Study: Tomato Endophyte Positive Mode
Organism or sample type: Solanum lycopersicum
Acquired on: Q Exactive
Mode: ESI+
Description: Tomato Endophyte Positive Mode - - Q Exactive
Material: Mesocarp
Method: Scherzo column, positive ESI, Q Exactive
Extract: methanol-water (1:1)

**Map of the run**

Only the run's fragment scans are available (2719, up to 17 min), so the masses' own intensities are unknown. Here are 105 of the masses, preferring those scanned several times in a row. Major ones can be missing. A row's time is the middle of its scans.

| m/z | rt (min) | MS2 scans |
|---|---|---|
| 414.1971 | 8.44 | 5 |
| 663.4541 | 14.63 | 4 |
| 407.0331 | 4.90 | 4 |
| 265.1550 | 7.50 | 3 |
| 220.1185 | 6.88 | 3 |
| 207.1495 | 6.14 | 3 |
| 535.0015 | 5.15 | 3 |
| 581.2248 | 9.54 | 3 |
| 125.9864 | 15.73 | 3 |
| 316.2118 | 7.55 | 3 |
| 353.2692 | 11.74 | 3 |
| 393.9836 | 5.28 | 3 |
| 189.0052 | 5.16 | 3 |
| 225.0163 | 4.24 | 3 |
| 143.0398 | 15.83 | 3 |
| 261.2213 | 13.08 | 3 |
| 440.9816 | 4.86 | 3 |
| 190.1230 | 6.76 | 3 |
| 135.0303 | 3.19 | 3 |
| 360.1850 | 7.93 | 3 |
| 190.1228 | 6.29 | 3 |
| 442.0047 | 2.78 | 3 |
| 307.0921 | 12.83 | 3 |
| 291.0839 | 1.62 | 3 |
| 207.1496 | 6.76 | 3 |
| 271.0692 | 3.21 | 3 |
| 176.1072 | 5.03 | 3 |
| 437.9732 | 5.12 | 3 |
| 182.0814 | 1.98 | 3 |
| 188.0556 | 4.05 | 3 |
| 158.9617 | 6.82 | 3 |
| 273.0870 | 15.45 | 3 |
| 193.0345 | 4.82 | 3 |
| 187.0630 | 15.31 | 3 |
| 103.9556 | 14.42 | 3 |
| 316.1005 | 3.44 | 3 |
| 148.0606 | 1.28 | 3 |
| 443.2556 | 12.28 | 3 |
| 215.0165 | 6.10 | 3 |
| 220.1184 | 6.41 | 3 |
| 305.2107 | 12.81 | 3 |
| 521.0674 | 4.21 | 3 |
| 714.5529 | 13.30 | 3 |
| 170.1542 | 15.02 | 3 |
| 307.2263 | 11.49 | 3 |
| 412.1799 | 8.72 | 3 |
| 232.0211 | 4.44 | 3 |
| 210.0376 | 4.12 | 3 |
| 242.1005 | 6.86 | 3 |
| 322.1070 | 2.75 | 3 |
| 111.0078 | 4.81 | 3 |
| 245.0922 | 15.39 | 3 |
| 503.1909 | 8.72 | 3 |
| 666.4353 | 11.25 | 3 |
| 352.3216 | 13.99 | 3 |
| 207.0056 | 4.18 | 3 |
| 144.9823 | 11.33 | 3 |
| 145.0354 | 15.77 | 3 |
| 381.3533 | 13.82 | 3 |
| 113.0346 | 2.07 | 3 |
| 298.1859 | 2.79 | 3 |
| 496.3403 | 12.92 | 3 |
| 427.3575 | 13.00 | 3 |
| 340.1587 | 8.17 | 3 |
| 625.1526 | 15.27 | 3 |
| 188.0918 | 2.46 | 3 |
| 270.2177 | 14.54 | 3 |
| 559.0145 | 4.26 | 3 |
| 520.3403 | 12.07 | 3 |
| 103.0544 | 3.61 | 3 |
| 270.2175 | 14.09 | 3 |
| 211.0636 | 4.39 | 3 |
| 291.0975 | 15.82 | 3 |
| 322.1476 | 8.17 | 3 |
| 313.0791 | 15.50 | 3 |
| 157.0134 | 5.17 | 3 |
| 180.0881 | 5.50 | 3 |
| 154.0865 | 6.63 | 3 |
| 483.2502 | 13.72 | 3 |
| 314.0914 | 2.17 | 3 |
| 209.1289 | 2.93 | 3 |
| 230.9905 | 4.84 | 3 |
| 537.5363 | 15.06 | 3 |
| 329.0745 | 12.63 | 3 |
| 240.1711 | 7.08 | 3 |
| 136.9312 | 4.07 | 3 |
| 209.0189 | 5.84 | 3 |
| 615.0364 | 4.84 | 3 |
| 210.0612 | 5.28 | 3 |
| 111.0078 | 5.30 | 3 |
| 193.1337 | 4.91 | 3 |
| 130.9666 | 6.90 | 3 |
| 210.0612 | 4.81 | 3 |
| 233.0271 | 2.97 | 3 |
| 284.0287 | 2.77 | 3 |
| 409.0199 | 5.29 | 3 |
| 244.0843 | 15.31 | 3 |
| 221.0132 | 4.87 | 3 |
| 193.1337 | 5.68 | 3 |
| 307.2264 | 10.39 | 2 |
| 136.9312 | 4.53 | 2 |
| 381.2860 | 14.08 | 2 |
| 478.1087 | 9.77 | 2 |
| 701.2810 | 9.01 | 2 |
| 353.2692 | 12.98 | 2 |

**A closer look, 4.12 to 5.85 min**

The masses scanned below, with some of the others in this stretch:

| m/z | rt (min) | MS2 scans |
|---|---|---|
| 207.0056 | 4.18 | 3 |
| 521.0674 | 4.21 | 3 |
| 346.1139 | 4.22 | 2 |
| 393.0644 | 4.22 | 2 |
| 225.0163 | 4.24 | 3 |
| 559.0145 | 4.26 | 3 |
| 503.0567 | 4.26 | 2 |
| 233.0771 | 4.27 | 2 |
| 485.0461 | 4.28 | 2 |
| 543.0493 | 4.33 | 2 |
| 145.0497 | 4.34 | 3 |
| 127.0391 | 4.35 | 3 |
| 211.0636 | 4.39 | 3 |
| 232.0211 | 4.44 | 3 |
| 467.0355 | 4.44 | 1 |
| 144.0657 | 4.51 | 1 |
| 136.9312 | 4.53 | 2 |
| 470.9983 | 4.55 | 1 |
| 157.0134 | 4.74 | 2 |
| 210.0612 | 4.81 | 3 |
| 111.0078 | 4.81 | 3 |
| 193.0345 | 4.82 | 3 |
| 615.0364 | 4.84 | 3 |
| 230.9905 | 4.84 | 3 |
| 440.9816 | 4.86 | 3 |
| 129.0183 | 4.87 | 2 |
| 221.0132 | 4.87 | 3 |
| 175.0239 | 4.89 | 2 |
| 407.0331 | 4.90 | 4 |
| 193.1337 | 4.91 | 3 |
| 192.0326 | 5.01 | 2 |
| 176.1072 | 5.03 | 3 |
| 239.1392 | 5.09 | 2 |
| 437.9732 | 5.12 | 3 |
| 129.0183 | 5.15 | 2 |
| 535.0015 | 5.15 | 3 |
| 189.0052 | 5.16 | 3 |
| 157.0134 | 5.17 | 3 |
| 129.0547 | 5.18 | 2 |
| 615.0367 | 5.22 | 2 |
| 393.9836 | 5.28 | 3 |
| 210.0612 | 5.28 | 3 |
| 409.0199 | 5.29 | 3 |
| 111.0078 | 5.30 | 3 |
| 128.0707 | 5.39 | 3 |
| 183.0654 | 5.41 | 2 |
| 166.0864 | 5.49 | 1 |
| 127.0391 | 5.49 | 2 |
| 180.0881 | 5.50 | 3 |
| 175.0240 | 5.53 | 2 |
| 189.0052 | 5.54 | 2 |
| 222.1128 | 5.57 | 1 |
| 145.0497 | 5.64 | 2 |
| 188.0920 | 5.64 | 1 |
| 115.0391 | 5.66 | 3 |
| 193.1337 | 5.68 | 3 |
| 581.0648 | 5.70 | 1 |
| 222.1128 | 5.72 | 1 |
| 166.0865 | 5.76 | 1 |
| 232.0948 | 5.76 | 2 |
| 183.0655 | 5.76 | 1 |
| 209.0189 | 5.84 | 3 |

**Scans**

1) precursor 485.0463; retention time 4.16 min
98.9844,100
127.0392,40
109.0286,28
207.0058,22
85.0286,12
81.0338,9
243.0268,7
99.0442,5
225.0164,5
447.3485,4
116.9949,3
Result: The ion is C12H23O16P2+. (p = 0.92).
Candidates for C12H24O17P2 [M+H-H2O]+, with the chance of each:
- 14% O=P(O)(O)OCC1OC(OC2C(COP(=O)(O)O)OC(O)C(O)C2O)C(O)C(O)C1O
- 10% O=P(O)(O)OCC1OC(OP(=O)(O)OCC2OC(O)C(O)C(O)C2O)C(O)C(O)C1O
- 76% not listed
Assigned peaks:
- m/z 81.0338 C5H5O+
- m/z 85.0286 C4H5O2+
- m/z 98.9844 H4O4P+
- m/z 99.0442 C5H7O2+
- m/z 109.0286 C6H5O2+
- m/z 127.0392 C6H7O3+
- m/z 207.0058 C6H8O6P+
- m/z 225.0164 C6H10O7P+
- m/z 243.0268 C6H12O8P+

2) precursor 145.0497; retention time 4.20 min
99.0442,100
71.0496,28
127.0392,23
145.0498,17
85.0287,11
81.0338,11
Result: The ion is C6H9O4+. (p = 1.00).
Assigned peaks:
- m/z 71.0496 C4H7O+ (loss of C2H2O3)
- m/z 81.0338 C5H5O+ (loss of CH2O2 + H2O)
- m/z 85.0287 C4H5O2+ (loss of C2H4O2)
- m/z 99.0442 C5H7O2+ (loss of CH2O2)
- m/z 127.0392 C6H7O3+ (loss of H2O)
- m/z 145.0498 precursor

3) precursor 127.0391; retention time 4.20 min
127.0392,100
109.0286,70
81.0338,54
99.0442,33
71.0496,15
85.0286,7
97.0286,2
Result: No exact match. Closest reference: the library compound, Cc1cc(O)c(C)o1 ([M+H]+ 113.0597), shifted by +13.9793 (+O -H2). Formula C6H6O3, [M+H]+. Most simply CH2 oxidized to a carbonyl, position undetermined. The link is tentative.
Assigned peaks:
- m/z 71.0496 C4H7O+ (loss of C2O2)
- m/z 81.0338 C5H5O+ (loss of CH2O2)
- m/z 85.0286 C4H5O2+ (loss of C2H2O)
- m/z 99.0442 C5H7O2+ (loss of CO)
- m/z 109.0286 C6H5O2+ (loss of H2O)
- m/z 127.0392 precursor

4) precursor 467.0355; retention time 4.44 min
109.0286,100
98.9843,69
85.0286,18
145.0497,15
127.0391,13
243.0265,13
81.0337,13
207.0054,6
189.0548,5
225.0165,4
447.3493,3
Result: Ion formula probably C12H21O15P2+. This ion alone may not settle the call. (p = 0.88).
Assigned peaks:
- m/z 81.0337 C5H5O+
- m/z 85.0286 C4H5O2+
- m/z 98.9843 H4O4P+
- m/z 109.0286 C6H5O2+
- m/z 127.0391 C6H7O3+
- m/z 145.0497 C6H9O4+
- m/z 189.0548 C11H9O3+
- m/z 207.0054 C6H8O6P+
- m/z 243.0265 C6H12O8P+

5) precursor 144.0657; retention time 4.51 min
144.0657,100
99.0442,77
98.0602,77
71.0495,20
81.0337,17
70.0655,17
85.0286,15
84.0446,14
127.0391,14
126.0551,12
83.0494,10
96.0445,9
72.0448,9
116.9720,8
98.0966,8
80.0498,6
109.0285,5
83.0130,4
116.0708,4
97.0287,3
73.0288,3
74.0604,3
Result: The ion is C6H10NO3+. A better scan would help confirm this. (p = 0.97).
Assigned peaks:
- m/z 70.0655 C4H8N+ (loss of C2H2O3)
- m/z 71.0495 C4H7O+ (loss of C2H3NO2)
- m/z 72.0448 C3H6NO+ (loss of C3H4O2)
- m/z 73.0288 C3H5O2+ (loss of C3H5NO)
- m/z 74.0604 C3H8NO+ (loss of C3H2O2)
- m/z 80.0498 C5H6N+ (loss of CH2O2 + H2O)
- m/z 81.0337 C5H5O+ (loss of CH5NO2)
- m/z 83.0130 C4H3O2+ (loss of C2H7NO)
- m/z 83.0494 C5H7O+ (loss of CH3NO2)
- m/z 84.0446 C4H6NO+ (loss of C2H4O2)
- m/z 85.0286 C4H5O2+ (loss of C2H5NO)
- m/z 96.0445 C5H6NO+ (loss of CH4O2)
- m/z 97.0287 C5H5O2+ (loss of CH5NO)
- m/z 98.0602 C5H8NO+ (loss of CH2O2)
- m/z 99.0442 C5H7O2+ (loss of CH3NO)
- m/z 109.0285 C6H5O2+ (loss of H2O + NH3)
- m/z 116.0708 C5H10NO2+ (loss of CO)
- m/z 126.0551 C6H8NO2+ (loss of H2O)
- m/z 127.0391 C6H7O3+ (loss of NH3)
- m/z 144.0657 precursor

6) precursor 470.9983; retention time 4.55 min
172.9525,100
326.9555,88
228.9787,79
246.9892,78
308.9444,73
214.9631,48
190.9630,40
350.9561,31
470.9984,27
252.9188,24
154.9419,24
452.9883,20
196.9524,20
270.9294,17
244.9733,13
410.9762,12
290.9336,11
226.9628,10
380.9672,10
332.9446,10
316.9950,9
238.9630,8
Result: Likely inorganic or metal-containing ion. (p = 0.80)

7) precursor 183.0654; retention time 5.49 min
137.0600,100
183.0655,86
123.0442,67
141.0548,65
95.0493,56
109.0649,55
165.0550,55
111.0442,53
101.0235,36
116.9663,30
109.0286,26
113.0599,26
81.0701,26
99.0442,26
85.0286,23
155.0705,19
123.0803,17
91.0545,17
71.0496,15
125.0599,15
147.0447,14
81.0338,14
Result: The ion is C9H11O4+. (p = 0.99).
Assigned peaks:
- m/z 71.0496 C4H7O+
- m/z 81.0338 C5H5O+
- m/z 81.0701 C6H9+
- m/z 85.0286 C4H5O2+ (loss of C5H6O2)
- m/z 91.0545 C7H7+ (loss of C2H4O4)
- m/z 95.0493 C6H7O+ (loss of C3H4O3)
- m/z 99.0442 C5H7O2+ (loss of C4H4O2)
- m/z 101.0235 C4H5O3+ (loss of C5H6O)
- m/z 109.0286 C6H5O2+ (loss of C3H6O2)
- m/z 109.0649 C7H9O+ (loss of C2H2O3)
- m/z 111.0442 C6H7O2+ (loss of C3H4O2)
- m/z 113.0599 C6H9O2+ (loss of C3H2O2)
- m/z 123.0442 C7H7O2+ (loss of C2H4O2)
- m/z 125.0599 C7H9O2+ (loss of C2H2O2)
- m/z 137.0600 C8H9O2+ (loss of CH2O2)
- m/z 141.0548 C7H9O3+ (loss of C2H2O)
- m/z 147.0447 C9H7O2+ (loss of 2 H2O)
- m/z 155.0705 C8H11O3+ (loss of CO)
- m/z 165.0550 C9H9O3+ (loss of H2O)
- m/z 183.0655 precursor

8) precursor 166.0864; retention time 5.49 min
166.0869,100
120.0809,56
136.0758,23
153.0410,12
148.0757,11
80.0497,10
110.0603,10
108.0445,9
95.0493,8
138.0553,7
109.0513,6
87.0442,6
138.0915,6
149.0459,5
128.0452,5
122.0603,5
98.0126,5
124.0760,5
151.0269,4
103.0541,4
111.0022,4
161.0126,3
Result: The ion is C9H12NO2+. (p = 0.99).
Assigned peaks:
- m/z 80.0497 C5H6N+ (loss of C4H6O2)
- m/z 87.0442 C4H7O2+ (loss of C5H5N)
- m/z 95.0493 C6H7O+ (loss of C3H5NO)
- m/z 103.0541 C8H7+ (loss of CH5NO2)
- m/z 108.0445 C6H6NO+ (loss of C3H6O)
- m/z 110.0603 C6H8NO+ (loss of C3H4O)
- m/z 120.0809 C8H10N+ (loss of CH2O2)
- m/z 122.0603 C7H8NO+ (loss of C2H4O)
- m/z 124.0760 C7H10NO+ (loss of C2H2O)
- m/z 136.0758 C8H10NO+ (loss of CH2O)
- m/z 138.0553 C7H8NO2+ (loss of C2H4)
- m/z 138.0915 C8H12NO+ (loss of CO)
- m/z 148.0757 C9H10NO+ (loss of H2O)
- m/z 166.0869 precursor

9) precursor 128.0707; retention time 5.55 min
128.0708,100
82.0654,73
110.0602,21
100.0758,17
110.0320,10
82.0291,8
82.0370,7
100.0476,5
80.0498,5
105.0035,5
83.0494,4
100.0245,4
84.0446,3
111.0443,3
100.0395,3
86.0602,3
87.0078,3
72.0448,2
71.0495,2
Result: The ion is C6H10NO2+. (p = 1.00).
Assigned peaks:
- m/z 80.0498 C5H6N+ (loss of CH4O2)
- m/z 82.0291 C4H4NO+ (loss of C2H6O)
- m/z 82.0654 C5H8N+ (loss of CH2O2)
- m/z 83.0494 C5H7O+ (loss of CH3NO)
- m/z 84.0446 C4H6NO+ (loss of C2H4O)
- m/z 100.0758 C5H10NO+ (loss of CO)
- m/z 110.0602 C6H8NO+ (loss of H2O)
- m/z 128.0708 precursor

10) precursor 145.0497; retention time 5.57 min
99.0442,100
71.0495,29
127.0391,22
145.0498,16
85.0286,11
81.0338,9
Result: The ion is C6H9O4+. (p = 1.00).
Assigned peaks:
- m/z 71.0495 C4H7O+ (loss of C2H2O3)
- m/z 81.0338 C5H5O+ (loss of CH2O2 + H2O)
- m/z 85.0286 C4H5O2+ (loss of C2H4O2)
- m/z 99.0442 C5H7O2+ (loss of CH2O2)
- m/z 127.0391 C6H7O3+ (loss of H2O)
- m/z 145.0498 precursor

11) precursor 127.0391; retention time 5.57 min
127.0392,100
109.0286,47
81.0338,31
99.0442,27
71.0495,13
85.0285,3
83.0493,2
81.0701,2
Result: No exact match. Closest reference: a known compound, Cc1cc(O)c(C)o1 ([M+H]+ 113.0597), shifted by +13.9793 (+O -H2). Likely C6H6O3, observed as [M+H]+. Suggests CH2 oxidized to a carbonyl. The link is tentative.
Assigned peaks:
- m/z 71.0495 C4H7O+ (loss of C2O2)
- m/z 81.0338 C5H5O+ (loss of CH2O2)
- m/z 85.0285 C4H5O2+ (loss of C2H2O)
- m/z 99.0442 C5H7O2+ (loss of CO)
- m/z 109.0286 C6H5O2+ (loss of H2O)
- m/z 127.0392 precursor

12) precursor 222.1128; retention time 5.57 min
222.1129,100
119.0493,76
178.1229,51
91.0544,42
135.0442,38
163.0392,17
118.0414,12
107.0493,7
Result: The ion is C12H16NO3+. (p = 1.00).
Assigned peaks:
- m/z 91.0544 C7H7+
- m/z 107.0493 C7H7O+
- m/z 118.0414 C8H6O+•
- m/z 119.0493 C8H7O+
- m/z 135.0442 C8H7O2+ (loss of C4H9NO)
- m/z 163.0392 C9H7O3+ (loss of C3H9N)
- m/z 178.1229 C11H16NO+ (loss of CO2)
- m/z 222.1129 precursor

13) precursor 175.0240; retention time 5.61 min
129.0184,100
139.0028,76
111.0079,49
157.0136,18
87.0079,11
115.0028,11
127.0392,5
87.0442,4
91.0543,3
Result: The ion is C6H7O6+. (p = 1.00).
Assigned peaks:
- m/z 87.0079 C3H3O3+ (loss of C3H4O3)
- m/z 111.0079 C5H3O3+ (loss of CH2O2 + H2O)
- m/z 115.0028 C4H3O4+ (loss of C2H4O2)
- m/z 129.0184 C5H5O4+ (loss of CH2O2)
- m/z 157.0136 C6H5O5+ (loss of H2O)

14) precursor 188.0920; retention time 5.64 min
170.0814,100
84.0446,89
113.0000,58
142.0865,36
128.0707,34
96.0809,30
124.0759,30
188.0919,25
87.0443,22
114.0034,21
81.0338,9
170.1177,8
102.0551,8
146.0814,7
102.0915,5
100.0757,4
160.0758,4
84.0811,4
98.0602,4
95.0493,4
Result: The ion is C8H14NO4+. (p = 0.99).
Assigned peaks:
- m/z 81.0338 C5H5O+
- m/z 84.0446 C4H6NO+
- m/z 84.0811 C5H10N+
- m/z 87.0443 C4H7O2+
- m/z 96.0809 C6H10N+ (loss of C2H4O4)
- m/z 98.0602 C5H8NO+ (loss of C3H6O3)
- m/z 100.0757 C5H10NO+ (loss of C3H4O3)
- m/z 102.0551 C4H8NO2+ (loss of C4H6O2)
- m/z 102.0915 C5H12NO+ (loss of C3H2O3)
- m/z 124.0759 C7H10NO+ (loss of CH2O2 + H2O)
- m/z 128.0707 C6H10NO2+ (loss of C2H4O2)
- m/z 142.0865 C7H12NO2+ (loss of CH2O2)
- m/z 146.0814 C6H12NO3+ (loss of C2H2O)
- m/z 170.0814 C8H12NO3+ (loss of H2O)
- m/z 188.0919 precursor

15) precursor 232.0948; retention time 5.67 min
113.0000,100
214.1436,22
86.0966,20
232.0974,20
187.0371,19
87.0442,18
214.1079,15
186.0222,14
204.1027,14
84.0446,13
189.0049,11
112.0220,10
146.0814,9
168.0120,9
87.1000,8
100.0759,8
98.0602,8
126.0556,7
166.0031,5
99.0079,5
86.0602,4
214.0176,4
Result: The ion is C11H15NNaO3+. This ion alone may not settle the call. (p = 0.94).
Assigned peaks:
- m/z 84.0446 C4H6NO+
- m/z 86.0602 C4H8NO+
- m/z 86.0966 C5H12N+
- m/z 87.0442 C4H7O2+
- m/z 98.0602 C5H8NO+
- m/z 99.0079 C4H3O3+
- m/z 100.0759 C5H10NO+
- m/z 126.0556 C6H8NO2+
- m/z 146.0814 C6H12NO3+ (loss of C5H3Na)
- m/z 187.0371 C9H8NaO3+ (loss of C2H7N)
- m/z 232.0974 precursor

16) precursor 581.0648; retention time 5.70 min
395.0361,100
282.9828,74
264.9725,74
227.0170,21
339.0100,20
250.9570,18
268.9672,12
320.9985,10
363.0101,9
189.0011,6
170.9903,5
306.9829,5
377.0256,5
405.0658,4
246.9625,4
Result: Ranked ion formulas (unconfirmed): C22H21N4O11S2+ 0.08.

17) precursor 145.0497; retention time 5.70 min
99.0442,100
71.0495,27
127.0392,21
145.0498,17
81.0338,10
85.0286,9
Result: The ion is C6H9O4+. (p = 1.00).
Assigned peaks:
- m/z 71.0495 C4H7O+ (loss of C2H2O3)
- m/z 81.0338 C5H5O+ (loss of CH2O2 + H2O)
- m/z 85.0286 C4H5O2+ (loss of C2H4O2)
- m/z 99.0442 C5H7O2+ (loss of CH2O2)
- m/z 127.0392 C6H7O3+ (loss of H2O)
- m/z 145.0498 precursor

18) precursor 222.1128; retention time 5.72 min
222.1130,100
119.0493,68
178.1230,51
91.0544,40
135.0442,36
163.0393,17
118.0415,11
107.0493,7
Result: The ion is C12H16NO3+. (p = 1.00).
Assigned peaks:
- m/z 91.0544 C7H7+
- m/z 107.0493 C7H7O+
- m/z 118.0415 C8H6O+•
- m/z 119.0493 C8H7O+
- m/z 135.0442 C8H7O2+ (loss of C4H9NO)
- m/z 163.0393 C9H7O3+ (loss of C3H9N)
- m/z 178.1230 C11H16NO+ (loss of CO2)
- m/z 222.1130 precursor

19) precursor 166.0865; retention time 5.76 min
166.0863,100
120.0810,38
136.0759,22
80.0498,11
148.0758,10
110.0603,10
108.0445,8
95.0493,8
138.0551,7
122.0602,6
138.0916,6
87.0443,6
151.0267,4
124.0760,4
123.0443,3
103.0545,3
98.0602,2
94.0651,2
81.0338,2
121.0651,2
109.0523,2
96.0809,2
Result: The ion is C9H12NO2+. (p = 0.99).
Assigned peaks:
- m/z 80.0498 C5H6N+ (loss of C4H6O2)
- m/z 81.0338 C5H5O+ (loss of C4H7NO)
- m/z 87.0443 C4H7O2+ (loss of C5H5N)
- m/z 94.0651 C6H8N+ (loss of C3H4O2)
- m/z 95.0493 C6H7O+ (loss of C3H5NO)
- m/z 96.0809 C6H10N+ (loss of C3H2O2)
- m/z 98.0602 C5H8NO+ (loss of C4H4O)
- m/z 103.0545 C8H7+ (loss of CH5NO2)
- m/z 108.0445 C6H6NO+ (loss of C3H6O)
- m/z 110.0603 C6H8NO+ (loss of C3H4O)
- m/z 120.0810 C8H10N+ (loss of CH2O2)
- m/z 121.0651 C8H9O+ (loss of CH3NO)
- m/z 122.0602 C7H8NO+ (loss of C2H4O)
- m/z 123.0443 C7H7O2+ (loss of C2H5N)
- m/z 124.0760 C7H10NO+ (loss of C2H2O)
- m/z 136.0759 C8H10NO+ (loss of CH2O)
- m/z 138.0551 C7H8NO2+ (loss of C2H4)
- m/z 138.0916 C8H12NO+ (loss of CO)
- m/z 148.0758 C9H10NO+ (loss of H2O)
- m/z 166.0863 precursor

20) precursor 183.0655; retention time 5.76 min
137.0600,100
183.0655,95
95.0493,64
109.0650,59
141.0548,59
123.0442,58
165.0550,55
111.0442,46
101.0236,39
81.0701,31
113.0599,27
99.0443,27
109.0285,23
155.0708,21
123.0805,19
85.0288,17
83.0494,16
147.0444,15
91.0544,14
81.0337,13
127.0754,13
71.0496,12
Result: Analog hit: 2-(hydroxymethyl)benzoic acid | O=C(O)c1ccccc1CO | [M+H]+ | delta +30.0106 | +CH2O. Ion C9H11O4+, neutral C9H10O4. Treat the relationship as a lead only.
Assigned peaks:
- m/z 81.0337 C5H5O+
- m/z 81.0701 C6H9+
- m/z 83.0494 C5H7O+
- m/z 85.0288 C4H5O2+ (loss of C5H6O2)
- m/z 91.0544 C7H7+ (loss of C2H4O4)
- m/z 95.0493 C6H7O+ (loss of C3H4O3)
- m/z 99.0443 C5H7O2+ (loss of C4H4O2)
- m/z 101.0236 C4H5O3+ (loss of C5H6O)
- m/z 109.0285 C6H5O2+ (loss of C3H6O2)
- m/z 109.0650 C7H9O+ (loss of C2H2O3)
- m/z 111.0442 C6H7O2+ (loss of C3H4O2)
- m/z 113.0599 C6H9O2+ (loss of C3H2O2)
- m/z 123.0442 C7H7O2+ (loss of C2H4O2)
- m/z 127.0754 C7H11O2+ (loss of C2O2)
- m/z 137.0600 C8H9O2+ (loss of CH2O2)
- m/z 141.0548 C7H9O3+ (loss of C2H2O)
- m/z 155.0708 C8H11O3+ (loss of CO)
- m/z 165.0550 C9H9O3+ (loss of H2O)
- m/z 183.0655 precursor

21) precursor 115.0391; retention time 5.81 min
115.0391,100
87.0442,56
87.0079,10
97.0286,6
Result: The ion is C5H7O3+. (p = 1.00).
Assigned peaks:
- m/z 87.0079 C3H3O3+ (loss of C2H4)
- m/z 87.0442 C4H7O2+ (loss of CO)
- m/z 97.0286 C5H5O2+ (loss of H2O)
- m/z 115.0391 precursor

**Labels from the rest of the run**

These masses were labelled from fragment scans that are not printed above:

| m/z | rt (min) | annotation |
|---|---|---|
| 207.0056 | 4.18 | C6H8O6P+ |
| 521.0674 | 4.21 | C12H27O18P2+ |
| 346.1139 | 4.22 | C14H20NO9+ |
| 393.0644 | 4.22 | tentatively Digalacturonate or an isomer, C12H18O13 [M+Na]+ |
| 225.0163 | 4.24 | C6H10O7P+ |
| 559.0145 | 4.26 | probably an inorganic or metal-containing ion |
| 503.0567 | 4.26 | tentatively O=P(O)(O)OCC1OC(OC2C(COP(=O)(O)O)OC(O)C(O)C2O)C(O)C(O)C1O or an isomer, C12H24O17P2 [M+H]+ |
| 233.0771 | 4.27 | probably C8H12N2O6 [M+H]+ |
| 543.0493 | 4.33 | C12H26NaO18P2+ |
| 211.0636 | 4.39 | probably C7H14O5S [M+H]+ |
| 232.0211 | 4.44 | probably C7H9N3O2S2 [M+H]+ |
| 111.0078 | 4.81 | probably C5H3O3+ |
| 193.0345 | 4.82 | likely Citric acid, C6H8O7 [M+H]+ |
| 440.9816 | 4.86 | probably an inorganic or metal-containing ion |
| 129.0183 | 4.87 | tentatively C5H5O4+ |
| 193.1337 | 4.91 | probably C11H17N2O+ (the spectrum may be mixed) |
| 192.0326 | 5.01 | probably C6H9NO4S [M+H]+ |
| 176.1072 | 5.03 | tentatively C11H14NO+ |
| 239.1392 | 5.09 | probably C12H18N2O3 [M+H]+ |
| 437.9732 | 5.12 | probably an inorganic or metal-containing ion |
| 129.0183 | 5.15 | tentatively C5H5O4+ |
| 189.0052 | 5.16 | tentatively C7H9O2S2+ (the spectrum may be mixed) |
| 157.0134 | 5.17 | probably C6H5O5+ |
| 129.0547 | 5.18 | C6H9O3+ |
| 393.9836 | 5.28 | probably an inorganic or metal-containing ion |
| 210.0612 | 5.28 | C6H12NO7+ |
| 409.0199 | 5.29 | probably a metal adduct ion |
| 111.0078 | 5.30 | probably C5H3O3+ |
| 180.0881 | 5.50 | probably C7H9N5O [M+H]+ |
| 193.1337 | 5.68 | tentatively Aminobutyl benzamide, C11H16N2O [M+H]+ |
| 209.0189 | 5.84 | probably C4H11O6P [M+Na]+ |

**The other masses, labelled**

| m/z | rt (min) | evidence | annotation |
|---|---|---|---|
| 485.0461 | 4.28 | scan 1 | C12H23O16P2+ |
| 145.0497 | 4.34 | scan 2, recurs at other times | C6H9O4+ (perhaps background, or a peak's tail) |
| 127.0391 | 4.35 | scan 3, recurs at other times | probably C6H6O3 [M+H]+ (perhaps background, or a peak's tail) |
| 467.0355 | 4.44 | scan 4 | tentatively C12H21O15P2+ |
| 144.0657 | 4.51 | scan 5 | probably C6H10NO3+ |
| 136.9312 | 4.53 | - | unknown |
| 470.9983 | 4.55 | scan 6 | probably an inorganic or metal-containing ion |
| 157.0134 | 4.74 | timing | probably [M+H-2H2O]+ of the molecule that gives 193.0345 (likely Citric acid) |
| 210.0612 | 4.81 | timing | probably [M+NH4]+ of the molecule that gives 193.0345 (likely Citric acid) |
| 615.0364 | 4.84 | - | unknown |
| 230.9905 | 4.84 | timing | probably [M+K]+ of the molecule that gives 193.0345 (likely Citric acid) |
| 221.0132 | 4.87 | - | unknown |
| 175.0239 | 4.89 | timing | probably [M+H-H2O]+ of the molecule that gives 193.0345 (likely Citric acid) |
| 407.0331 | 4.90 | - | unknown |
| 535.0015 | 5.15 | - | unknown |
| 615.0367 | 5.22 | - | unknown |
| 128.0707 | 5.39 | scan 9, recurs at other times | C6H10NO2+ (perhaps background, or a peak's tail) |
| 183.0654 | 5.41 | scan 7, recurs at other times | C9H11O4+ (perhaps background, or a peak's tail) |
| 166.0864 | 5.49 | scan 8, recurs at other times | C9H12NO2+ (perhaps background, or a peak's tail) |
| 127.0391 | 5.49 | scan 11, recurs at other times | probably C6H6O3 [M+H]+ (perhaps background, or a peak's tail) |
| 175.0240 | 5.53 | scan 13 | C6H7O6+ |
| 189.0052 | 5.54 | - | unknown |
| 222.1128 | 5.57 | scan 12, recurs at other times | C12H16NO3+ (perhaps background, or a peak's tail) |
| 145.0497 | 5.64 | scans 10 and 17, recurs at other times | C6H9O4+ (perhaps background, or a peak's tail) |
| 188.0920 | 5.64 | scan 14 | C8H14NO4+ |
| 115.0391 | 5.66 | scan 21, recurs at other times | C5H7O3+ (perhaps background, or a peak's tail) |
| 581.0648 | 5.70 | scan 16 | unknown |
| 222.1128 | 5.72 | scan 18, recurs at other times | C12H16NO3+ (perhaps background, or a peak's tail) |
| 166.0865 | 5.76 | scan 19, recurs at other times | C9H12NO2+ (perhaps background, or a peak's tail) |
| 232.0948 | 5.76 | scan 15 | probably C11H15NNaO3+ |
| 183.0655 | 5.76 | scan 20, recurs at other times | probably C9H10O4 [M+H]+ (perhaps background, or a peak's tail) |

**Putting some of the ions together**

- At 4.82 min, 5 masses probably come from one molecule, likely Citric acid (C6H8O7): 193.0345 [M+H]+, 210.0612 [M+NH4]+, 230.9905 [M+K]+, 175.0239 [M+H-H2O]+ and 157.0134 [M+H-2H2O]+.